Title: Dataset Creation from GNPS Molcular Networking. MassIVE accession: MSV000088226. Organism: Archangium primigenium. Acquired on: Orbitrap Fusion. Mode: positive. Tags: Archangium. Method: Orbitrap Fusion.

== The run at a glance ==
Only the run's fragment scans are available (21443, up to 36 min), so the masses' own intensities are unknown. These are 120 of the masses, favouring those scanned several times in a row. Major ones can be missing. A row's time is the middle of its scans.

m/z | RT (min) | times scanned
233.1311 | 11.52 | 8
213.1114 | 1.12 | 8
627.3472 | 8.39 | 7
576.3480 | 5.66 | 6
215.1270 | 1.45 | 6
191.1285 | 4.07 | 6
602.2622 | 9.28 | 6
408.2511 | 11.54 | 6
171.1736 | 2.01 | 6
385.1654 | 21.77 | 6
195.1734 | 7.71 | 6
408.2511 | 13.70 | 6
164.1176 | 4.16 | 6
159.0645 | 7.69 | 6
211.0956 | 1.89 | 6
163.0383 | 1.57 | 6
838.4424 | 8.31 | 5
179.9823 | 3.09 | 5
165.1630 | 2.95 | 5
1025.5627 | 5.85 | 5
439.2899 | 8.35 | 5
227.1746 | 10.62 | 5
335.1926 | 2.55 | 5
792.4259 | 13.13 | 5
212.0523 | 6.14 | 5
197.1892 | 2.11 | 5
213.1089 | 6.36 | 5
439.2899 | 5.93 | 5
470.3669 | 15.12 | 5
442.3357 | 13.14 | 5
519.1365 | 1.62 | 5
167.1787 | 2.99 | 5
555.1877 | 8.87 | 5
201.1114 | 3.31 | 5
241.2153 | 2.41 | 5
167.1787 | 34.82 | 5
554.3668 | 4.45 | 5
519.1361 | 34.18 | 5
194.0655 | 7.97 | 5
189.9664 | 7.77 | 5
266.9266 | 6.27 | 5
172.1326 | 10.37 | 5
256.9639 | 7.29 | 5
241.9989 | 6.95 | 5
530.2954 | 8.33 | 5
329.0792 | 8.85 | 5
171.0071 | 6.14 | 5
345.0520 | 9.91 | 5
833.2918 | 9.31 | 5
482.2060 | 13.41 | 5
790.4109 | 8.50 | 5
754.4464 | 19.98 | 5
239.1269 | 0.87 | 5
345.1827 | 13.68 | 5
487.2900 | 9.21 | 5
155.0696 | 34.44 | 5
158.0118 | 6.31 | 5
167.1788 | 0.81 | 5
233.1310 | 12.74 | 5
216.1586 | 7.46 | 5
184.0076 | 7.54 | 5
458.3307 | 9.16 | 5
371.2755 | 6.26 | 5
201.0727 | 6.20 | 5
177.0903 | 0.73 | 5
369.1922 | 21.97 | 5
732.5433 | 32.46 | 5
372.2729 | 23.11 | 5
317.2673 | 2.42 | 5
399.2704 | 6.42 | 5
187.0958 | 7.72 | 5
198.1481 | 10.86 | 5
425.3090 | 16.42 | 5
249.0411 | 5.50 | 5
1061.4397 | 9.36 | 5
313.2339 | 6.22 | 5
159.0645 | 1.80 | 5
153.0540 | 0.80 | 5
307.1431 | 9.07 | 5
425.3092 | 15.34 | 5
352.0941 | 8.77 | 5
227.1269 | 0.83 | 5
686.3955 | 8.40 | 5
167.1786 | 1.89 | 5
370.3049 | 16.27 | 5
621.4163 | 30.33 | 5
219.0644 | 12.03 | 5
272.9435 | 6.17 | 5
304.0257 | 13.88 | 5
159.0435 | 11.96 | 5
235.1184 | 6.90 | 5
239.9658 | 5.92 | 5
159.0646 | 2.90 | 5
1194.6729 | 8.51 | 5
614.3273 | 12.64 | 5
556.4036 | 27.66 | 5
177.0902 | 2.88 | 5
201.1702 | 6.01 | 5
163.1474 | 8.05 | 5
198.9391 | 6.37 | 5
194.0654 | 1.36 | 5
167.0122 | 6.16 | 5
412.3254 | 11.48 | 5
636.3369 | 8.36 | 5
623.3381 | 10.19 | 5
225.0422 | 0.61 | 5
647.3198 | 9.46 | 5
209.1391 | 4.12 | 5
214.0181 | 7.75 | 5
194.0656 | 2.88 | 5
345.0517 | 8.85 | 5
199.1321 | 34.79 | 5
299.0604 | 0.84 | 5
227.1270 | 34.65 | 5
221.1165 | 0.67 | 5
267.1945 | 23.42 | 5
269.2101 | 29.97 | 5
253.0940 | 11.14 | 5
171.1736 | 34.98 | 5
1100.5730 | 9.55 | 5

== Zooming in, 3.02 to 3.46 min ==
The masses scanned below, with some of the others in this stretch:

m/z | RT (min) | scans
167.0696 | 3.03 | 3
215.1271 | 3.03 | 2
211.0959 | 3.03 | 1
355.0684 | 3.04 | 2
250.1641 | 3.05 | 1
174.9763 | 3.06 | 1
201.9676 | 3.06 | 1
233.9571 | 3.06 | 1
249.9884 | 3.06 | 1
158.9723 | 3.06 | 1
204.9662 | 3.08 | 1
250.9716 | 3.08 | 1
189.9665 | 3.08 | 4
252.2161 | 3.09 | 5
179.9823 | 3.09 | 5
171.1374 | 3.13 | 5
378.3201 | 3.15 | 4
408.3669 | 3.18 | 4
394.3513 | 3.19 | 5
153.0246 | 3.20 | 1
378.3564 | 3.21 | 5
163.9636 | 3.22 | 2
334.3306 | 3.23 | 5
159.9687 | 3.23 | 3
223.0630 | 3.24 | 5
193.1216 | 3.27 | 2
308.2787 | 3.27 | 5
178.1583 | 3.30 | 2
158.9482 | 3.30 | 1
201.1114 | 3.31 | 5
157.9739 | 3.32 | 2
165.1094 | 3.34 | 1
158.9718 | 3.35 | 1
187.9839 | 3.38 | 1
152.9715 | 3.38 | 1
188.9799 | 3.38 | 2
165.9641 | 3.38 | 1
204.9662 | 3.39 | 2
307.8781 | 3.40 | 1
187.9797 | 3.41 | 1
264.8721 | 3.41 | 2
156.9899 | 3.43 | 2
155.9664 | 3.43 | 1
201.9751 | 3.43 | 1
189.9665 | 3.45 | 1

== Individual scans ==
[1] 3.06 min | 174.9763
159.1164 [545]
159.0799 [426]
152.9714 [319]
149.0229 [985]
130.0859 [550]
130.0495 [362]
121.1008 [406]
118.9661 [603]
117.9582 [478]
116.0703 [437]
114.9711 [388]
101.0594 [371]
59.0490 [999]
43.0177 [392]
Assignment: No annotation.

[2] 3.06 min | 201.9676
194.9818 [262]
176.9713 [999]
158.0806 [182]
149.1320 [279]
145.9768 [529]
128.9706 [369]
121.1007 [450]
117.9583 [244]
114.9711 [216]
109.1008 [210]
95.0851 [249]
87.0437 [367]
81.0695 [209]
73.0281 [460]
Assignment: Likely iron adduct ion: FeC7H7O2Na+. Confidence 0.97.

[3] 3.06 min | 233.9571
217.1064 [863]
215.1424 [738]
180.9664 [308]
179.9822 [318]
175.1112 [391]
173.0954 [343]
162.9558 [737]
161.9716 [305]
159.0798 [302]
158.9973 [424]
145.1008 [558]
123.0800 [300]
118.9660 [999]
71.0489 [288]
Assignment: No confident match or formula.

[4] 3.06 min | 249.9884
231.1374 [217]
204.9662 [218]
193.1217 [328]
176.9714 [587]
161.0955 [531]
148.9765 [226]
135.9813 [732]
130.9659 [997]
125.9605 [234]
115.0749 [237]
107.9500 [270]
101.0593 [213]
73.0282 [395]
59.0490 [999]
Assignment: Precursor loses CH3NO to 204.9662.

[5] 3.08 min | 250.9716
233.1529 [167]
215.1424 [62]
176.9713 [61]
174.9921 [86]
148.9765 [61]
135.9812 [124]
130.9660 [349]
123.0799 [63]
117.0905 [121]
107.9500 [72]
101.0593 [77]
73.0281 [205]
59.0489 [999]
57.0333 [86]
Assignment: No confident match or formula.

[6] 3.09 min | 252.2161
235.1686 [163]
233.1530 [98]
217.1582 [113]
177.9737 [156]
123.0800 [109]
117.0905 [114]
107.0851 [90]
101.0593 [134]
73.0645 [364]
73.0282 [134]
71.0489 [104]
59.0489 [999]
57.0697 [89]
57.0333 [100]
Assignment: Likely formula C12H26O4 ([M+NH4]+, ion C12H30NO4+). Confidence 0.94. Class: Organooxygen compounds.
Peak formulas, by exact mass:
m/z 57.0333 C3H5O+
m/z 57.0697 C4H9+
m/z 59.0489 C3H7O+
m/z 71.0489 C4H7O+
m/z 73.0282 C3H5O2+
m/z 73.0645 C4H9O+
m/z 101.0593 C5H9O2+
m/z 107.0851 C8H11+
m/z 117.0905 C6H13O2+
m/z 123.0800 C8H11O+

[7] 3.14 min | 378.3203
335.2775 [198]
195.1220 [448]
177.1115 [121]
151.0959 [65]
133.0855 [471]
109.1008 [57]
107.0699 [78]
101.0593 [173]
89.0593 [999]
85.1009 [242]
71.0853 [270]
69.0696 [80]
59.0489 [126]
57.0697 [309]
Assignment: Composition C20H44NO5+; not identified further. Confidence 0.99. Class: Organooxygen compounds.
Peak formulas, by exact mass:
m/z 57.0697 C4H9+
m/z 59.0489 C3H7O+
m/z 69.0696 C5H9+
m/z 71.0853 C5H11+
m/z 85.1009 C6H13+
m/z 101.0593 C5H9O2+
m/z 107.0699 C4H11O3+
m/z 109.1008 C8H13+
m/z 151.0959 C6H15O4+
m/z 195.1220 C8H19O5+
m/z 335.2775 C18H39O5+

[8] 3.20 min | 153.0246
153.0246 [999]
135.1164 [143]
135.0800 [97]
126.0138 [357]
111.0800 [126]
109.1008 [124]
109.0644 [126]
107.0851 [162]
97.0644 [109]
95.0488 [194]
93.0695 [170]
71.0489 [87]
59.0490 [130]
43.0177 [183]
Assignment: Precursor loses HCN to 126.0138.

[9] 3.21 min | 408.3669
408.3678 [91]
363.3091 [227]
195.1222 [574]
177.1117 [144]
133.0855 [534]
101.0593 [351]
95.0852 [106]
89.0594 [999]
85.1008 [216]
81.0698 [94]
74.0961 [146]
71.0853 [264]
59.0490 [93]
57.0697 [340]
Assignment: Likely formula C22H46O5 ([M+NH4]+, ion C22H50NO5+). Confidence 0.89.
Ranked candidates for C22H46O5 [M+NH4]+:
0.46 2-[2-[2-(2-tetradecoxyethoxy)ethoxy]ethoxy]ethanol, CCCCCCCCCCCCCCOCCOCCOCCOCCO
0.54 something else
Peak formulas, by exact mass:
m/z 57.0697 C4H9+
m/z 59.0490 C3H7O+
m/z 71.0853 C5H11+
m/z 81.0698 C6H9+
m/z 85.1008 C6H13+
m/z 95.0852 C7H11+
m/z 101.0593 C5H9O2+
m/z 195.1222 C8H19O5+
m/z 363.3091 C20H43O5+
m/z 408.3678 precursor

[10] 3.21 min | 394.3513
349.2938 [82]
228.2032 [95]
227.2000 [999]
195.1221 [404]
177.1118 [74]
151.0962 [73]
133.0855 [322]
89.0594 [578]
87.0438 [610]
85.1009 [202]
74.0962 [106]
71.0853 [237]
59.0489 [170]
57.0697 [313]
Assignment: Tentative composition C21H48NO5+. Confidence 0.84.
Peak formulas, by exact mass:
m/z 57.0697 C4H9+
m/z 59.0489 C3H7O+
m/z 71.0853 C5H11+
m/z 85.1009 C6H13+
m/z 87.0438 C4H7O2+
m/z 151.0962 C6H15O4+
m/z 195.1221 C8H19O5+
m/z 349.2938 C19H41O5+

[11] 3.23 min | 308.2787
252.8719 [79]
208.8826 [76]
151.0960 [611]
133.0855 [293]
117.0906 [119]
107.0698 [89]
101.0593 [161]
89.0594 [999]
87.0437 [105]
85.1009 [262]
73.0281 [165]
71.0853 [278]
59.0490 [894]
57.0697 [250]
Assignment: Tentatively 2-[2-(2-decoxyethoxy)ethoxy]ethanol, CCCCCCCCCCOCCOCCOCCO or a related isomer (C16H34O4, [M+NH4]+). Confidence 0.51. Class: Organooxygen compounds.
Ranked candidates for C16H34O4 [M+NH4]+:
0.14 2-[2-(2-decoxyethoxy)ethoxy]ethanol, CCCCCCCCCCOCCOCCOCCO
0.86 something else
Peak formulas, by exact mass:
m/z 57.0697 C4H9+
m/z 59.0490 C3H7O+
m/z 71.0853 C5H11+
m/z 73.0281 C3H5O2+
m/z 85.1009 C6H13+
m/z 87.0437 C4H7O2+
m/z 101.0593 C5H9O2+
m/z 107.0698 C4H11O3+
m/z 117.0906 C6H13O2+
m/z 151.0960 C6H15O4+

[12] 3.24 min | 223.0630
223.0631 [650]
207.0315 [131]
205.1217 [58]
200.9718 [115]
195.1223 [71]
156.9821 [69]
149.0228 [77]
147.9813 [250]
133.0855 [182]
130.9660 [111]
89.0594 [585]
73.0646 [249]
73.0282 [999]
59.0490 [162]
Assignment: By mass alone: 133.0855 C6H13O3+, 89.0594 C4H9O2+, 73.0646 C4H9O+, 73.0282 C3H5O2+, 59.0490 C3H7O+.

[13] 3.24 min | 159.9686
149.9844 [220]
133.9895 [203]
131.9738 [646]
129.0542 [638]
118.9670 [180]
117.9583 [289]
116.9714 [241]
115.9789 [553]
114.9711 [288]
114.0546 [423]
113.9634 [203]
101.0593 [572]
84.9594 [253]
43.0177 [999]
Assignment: Likely iron adduct ion: FeC3H6NO3+. Confidence 0.97.

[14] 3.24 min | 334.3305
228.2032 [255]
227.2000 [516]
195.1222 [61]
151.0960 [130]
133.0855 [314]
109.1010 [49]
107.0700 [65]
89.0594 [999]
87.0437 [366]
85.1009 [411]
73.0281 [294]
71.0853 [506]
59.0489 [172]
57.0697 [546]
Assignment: Likely formula C19H40O3 ([M+NH4]+, ion C19H44NO3+). Confidence 0.79.
Ranked candidates for C19H40O3 [M+NH4]+:
0.46 2-(2-pentadecoxyethoxy)ethanol, CCCCCCCCCCCCCCCOCCOCCO
0.54 something else
Peak formulas, by exact mass:
m/z 57.0697 C4H9+
m/z 59.0489 C3H7O+
m/z 71.0853 C5H11+
m/z 73.0281 C3H5O2+
m/z 85.1009 C6H13+
m/z 87.0437 C4H7O2+
m/z 107.0700 C4H11O3+
m/z 109.1010 C8H13+

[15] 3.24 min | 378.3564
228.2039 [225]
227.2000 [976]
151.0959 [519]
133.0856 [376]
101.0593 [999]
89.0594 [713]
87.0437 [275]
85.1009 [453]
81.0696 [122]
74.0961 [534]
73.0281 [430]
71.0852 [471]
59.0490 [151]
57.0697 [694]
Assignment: Tentative composition C21H48NO4+. Confidence 0.78.
Peak formulas, by exact mass:
m/z 57.0697 C4H9+
m/z 59.0490 C3H7O+
m/z 71.0852 C5H11+
m/z 73.0281 C3H5O2+
m/z 81.0696 C6H9+
m/z 85.1009 C6H13+
m/z 87.0437 C4H7O2+
m/z 101.0593 C5H9O2+
m/z 151.0959 C6H15O4+

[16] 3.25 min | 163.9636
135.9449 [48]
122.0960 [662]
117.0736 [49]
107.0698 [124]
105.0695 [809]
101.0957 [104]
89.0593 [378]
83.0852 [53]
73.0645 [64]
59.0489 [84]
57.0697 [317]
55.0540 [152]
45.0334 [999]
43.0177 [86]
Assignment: Unassigned.

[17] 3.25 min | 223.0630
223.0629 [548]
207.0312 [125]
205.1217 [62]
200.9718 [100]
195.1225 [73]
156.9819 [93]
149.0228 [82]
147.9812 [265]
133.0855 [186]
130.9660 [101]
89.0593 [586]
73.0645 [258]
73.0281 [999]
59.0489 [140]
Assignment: By mass alone: 133.0855 C6H13O3+, 89.0593 C4H9O2+, 73.0645 C4H9O+, 73.0281 C3H5O2+, 59.0489 C3H7O+.

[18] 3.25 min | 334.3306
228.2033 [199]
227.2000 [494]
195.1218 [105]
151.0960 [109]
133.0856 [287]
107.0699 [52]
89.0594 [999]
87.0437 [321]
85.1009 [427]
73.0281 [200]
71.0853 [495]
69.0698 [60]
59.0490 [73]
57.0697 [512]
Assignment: Likely formula C19H40O3 ([M+NH4]+, ion C19H44NO3+). Confidence 0.80.
Ranked candidates for C19H40O3 [M+NH4]+:
0.46 2-(2-pentadecoxyethoxy)ethanol, CCCCCCCCCCCCCCCOCCOCCO
0.54 something else
Peak formulas, by exact mass:
m/z 57.0697 C4H9+
m/z 59.0490 C3H7O+
m/z 69.0698 C5H9+
m/z 71.0853 C5H11+
m/z 73.0281 C3H5O2+
m/z 85.1009 C6H13+
m/z 87.0437 C4H7O2+
m/z 107.0699 C4H11O3+

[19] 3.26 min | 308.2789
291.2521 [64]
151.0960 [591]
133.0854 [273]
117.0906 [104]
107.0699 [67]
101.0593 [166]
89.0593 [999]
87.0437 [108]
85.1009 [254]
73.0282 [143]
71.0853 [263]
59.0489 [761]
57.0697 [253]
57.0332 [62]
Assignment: Tentatively 2-[2-(2-decoxyethoxy)ethoxy]ethanol, CCCCCCCCCCOCCOCCOCCO or a related isomer (C16H34O4, [M+NH4]+). Confidence 0.51. Class: Organooxygen compounds.
Ranked candidates for C16H34O4 [M+NH4]+:
0.14 2-[2-(2-decoxyethoxy)ethoxy]ethanol, CCCCCCCCCCOCCOCCOCCO
0.86 something else
Peak formulas, by exact mass:
m/z 57.0332 C3H5O+
m/z 57.0697 C4H9+
m/z 59.0489 C3H7O+
m/z 71.0853 C5H11+
m/z 73.0282 C3H5O2+
m/z 85.1009 C6H13+
m/z 87.0437 C4H7O2+
m/z 101.0593 C5H9O2+
m/z 107.0699 C4H11O3+
m/z 117.0906 C6H13O2+
m/z 151.0960 C6H15O4+
m/z 291.2521 C16H35O4+

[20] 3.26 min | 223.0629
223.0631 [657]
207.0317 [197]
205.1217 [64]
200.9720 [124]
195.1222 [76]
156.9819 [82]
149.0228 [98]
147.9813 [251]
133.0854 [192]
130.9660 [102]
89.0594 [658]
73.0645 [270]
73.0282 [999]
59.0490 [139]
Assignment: By mass alone: 133.0854 C6H13O3+, 89.0594 C4H9O2+, 73.0645 C4H9O+, 73.0282 C3H5O2+, 59.0490 C3H7O+.

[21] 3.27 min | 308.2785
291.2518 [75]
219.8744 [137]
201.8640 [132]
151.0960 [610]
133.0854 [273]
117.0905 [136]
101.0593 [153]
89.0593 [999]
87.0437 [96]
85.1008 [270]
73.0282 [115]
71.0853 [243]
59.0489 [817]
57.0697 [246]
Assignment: Tentatively 2-[2-(2-decoxyethoxy)ethoxy]ethanol, CCCCCCCCCCOCCOCCOCCO or a related isomer (C16H34O4, [M+NH4]+). Confidence 0.51. Class: Organooxygen compounds.
Ranked candidates for C16H34O4 [M+NH4]+:
0.14 2-[2-(2-decoxyethoxy)ethoxy]ethanol, CCCCCCCCCCOCCOCCOCCO
0.86 something else
Peak formulas, by exact mass:
m/z 57.0697 C4H9+
m/z 59.0489 C3H7O+
m/z 71.0853 C5H11+
m/z 73.0282 C3H5O2+
m/z 85.1008 C6H13+
m/z 87.0437 C4H7O2+
m/z 101.0593 C5H9O2+
m/z 117.0905 C6H13O2+
m/z 151.0960 C6H15O4+
m/z 291.2518 C16H35O4+

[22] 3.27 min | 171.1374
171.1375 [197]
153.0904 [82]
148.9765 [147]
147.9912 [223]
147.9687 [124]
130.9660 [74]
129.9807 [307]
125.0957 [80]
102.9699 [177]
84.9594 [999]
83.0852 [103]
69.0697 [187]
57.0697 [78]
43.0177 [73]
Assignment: Likely formula C10H18O2 ([M+H]+, ion C10H19O2+). Some main peaks are unassigned, so the spectrum may be mixed.

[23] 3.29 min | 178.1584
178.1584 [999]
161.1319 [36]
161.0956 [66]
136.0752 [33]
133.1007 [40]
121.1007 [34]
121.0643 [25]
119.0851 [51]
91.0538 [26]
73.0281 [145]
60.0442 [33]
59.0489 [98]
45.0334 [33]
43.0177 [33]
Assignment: Likely formula C12H19N ([M+H]+, ion C12H20N+).

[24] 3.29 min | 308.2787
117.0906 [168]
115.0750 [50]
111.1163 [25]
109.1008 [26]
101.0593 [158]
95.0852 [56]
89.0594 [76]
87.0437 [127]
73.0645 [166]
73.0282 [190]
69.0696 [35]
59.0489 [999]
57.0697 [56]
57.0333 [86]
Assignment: Tentative composition C16H38NO4+. Confidence 0.55.
Peak formulas, by exact mass:
m/z 57.0333 C3H5O+
m/z 57.0697 C4H9+
m/z 59.0489 C3H7O+
m/z 73.0282 C3H5O2+
m/z 73.0645 C4H9O+
m/z 87.0437 C4H7O2+
m/z 95.0852 C7H11+
m/z 101.0593 C5H9O2+
m/z 115.0750 C6H11O2+
m/z 117.0906 C6H13O2+

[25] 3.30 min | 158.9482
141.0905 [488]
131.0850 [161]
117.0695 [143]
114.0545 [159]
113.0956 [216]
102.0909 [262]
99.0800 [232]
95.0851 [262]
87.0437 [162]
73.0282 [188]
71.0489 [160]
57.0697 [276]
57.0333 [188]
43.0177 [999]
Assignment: Unassigned.

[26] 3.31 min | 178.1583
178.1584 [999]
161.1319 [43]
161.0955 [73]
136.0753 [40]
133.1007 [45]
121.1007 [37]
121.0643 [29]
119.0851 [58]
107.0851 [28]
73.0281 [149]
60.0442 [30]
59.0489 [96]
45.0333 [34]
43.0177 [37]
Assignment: Likely formula C12H19N ([M+H]+, ion C12H20N+).

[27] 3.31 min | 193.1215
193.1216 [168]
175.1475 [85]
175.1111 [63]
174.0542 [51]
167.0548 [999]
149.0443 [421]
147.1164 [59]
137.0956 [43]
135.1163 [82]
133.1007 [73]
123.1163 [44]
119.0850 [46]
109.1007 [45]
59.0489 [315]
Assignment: Likely formula C12H16O2 ([M+H]+, ion C12H17O2+). Some main peaks are unassigned, so the spectrum may be mixed.

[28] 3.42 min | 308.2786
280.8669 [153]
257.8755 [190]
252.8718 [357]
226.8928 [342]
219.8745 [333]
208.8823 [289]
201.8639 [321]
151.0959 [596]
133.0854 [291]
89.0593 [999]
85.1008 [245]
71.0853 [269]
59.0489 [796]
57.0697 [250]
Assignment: Tentatively 2-[2-(2-decoxyethoxy)ethoxy]ethanol, CCCCCCCCCCOCCOCCOCCO or a related isomer (C16H34O4, [M+NH4]+). Confidence 0.51. Class: Organooxygen compounds.
Ranked candidates for C16H34O4 [M+NH4]+:
0.13 2-[2-(2-decoxyethoxy)ethoxy]ethanol, CCCCCCCCCCOCCOCCOCCO
0.87 something else
Peak formulas, by exact mass:
m/z 57.0697 C4H9+
m/z 59.0489 C3H7O+
m/z 71.0853 C5H11+
m/z 85.1008 C6H13+
m/z 151.0959 C6H15O4+

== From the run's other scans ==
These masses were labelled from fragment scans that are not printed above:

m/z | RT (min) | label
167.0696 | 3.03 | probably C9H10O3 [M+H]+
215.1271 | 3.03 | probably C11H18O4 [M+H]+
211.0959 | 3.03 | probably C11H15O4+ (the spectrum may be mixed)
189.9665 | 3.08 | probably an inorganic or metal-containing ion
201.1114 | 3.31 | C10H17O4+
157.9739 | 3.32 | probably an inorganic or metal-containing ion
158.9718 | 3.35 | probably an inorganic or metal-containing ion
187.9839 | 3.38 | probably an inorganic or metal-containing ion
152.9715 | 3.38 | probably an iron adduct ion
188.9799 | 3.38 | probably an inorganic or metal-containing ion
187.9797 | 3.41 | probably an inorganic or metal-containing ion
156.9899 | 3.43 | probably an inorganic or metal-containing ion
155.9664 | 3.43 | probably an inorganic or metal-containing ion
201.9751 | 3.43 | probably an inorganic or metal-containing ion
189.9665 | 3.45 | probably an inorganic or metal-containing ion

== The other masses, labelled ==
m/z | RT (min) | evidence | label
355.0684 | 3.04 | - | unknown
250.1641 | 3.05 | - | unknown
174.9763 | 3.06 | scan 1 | unknown
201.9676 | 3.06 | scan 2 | probably an iron adduct ion
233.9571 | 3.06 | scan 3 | unknown
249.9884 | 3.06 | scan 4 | unknown
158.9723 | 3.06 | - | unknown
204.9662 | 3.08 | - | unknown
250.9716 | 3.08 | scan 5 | unknown
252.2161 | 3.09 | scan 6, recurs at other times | probably C12H26O4 [M+NH4]+ (perhaps background, or a peak's tail)
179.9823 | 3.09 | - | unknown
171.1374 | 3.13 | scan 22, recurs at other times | probably C10H18O2 [M+H]+ (the spectrum may be mixed) (perhaps background, or a peak's tail)
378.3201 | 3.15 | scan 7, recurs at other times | C20H44NO5+ (perhaps background, or a peak's tail)
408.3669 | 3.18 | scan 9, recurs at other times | probably C22H46O5 [M+NH4]+ (perhaps background, or a peak's tail)
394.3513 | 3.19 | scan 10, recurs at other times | tentatively C21H48NO5+ (perhaps background, or a peak's tail)
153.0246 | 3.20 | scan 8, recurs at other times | unknown (perhaps background, or a peak's tail)
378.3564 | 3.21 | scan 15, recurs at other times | tentatively C21H48NO4+ (perhaps background, or a peak's tail)
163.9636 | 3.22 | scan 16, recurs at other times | unknown (perhaps background, or a peak's tail)
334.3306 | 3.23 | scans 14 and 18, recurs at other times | probably C19H40O3 [M+NH4]+ (perhaps background, or a peak's tail)
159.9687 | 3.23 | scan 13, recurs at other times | probably an iron adduct ion (perhaps background, or a peak's tail)
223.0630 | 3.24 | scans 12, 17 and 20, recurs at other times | unknown (perhaps background, or a peak's tail)
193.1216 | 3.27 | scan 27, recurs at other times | probably C12H16O2 [M+H]+ (the spectrum may be mixed) (perhaps background, or a peak's tail)
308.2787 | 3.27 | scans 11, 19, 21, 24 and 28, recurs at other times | tentatively 2-[2-(2-decoxyethoxy)ethoxy]ethanol or an isomer, C16H34O4 [M+NH4]+, usually a lab contaminant (perhaps background, or a peak's tail)
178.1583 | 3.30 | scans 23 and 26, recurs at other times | probably C12H19N [M+H]+ (perhaps background, or a peak's tail)
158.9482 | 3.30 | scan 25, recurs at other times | unknown (perhaps background, or a peak's tail)
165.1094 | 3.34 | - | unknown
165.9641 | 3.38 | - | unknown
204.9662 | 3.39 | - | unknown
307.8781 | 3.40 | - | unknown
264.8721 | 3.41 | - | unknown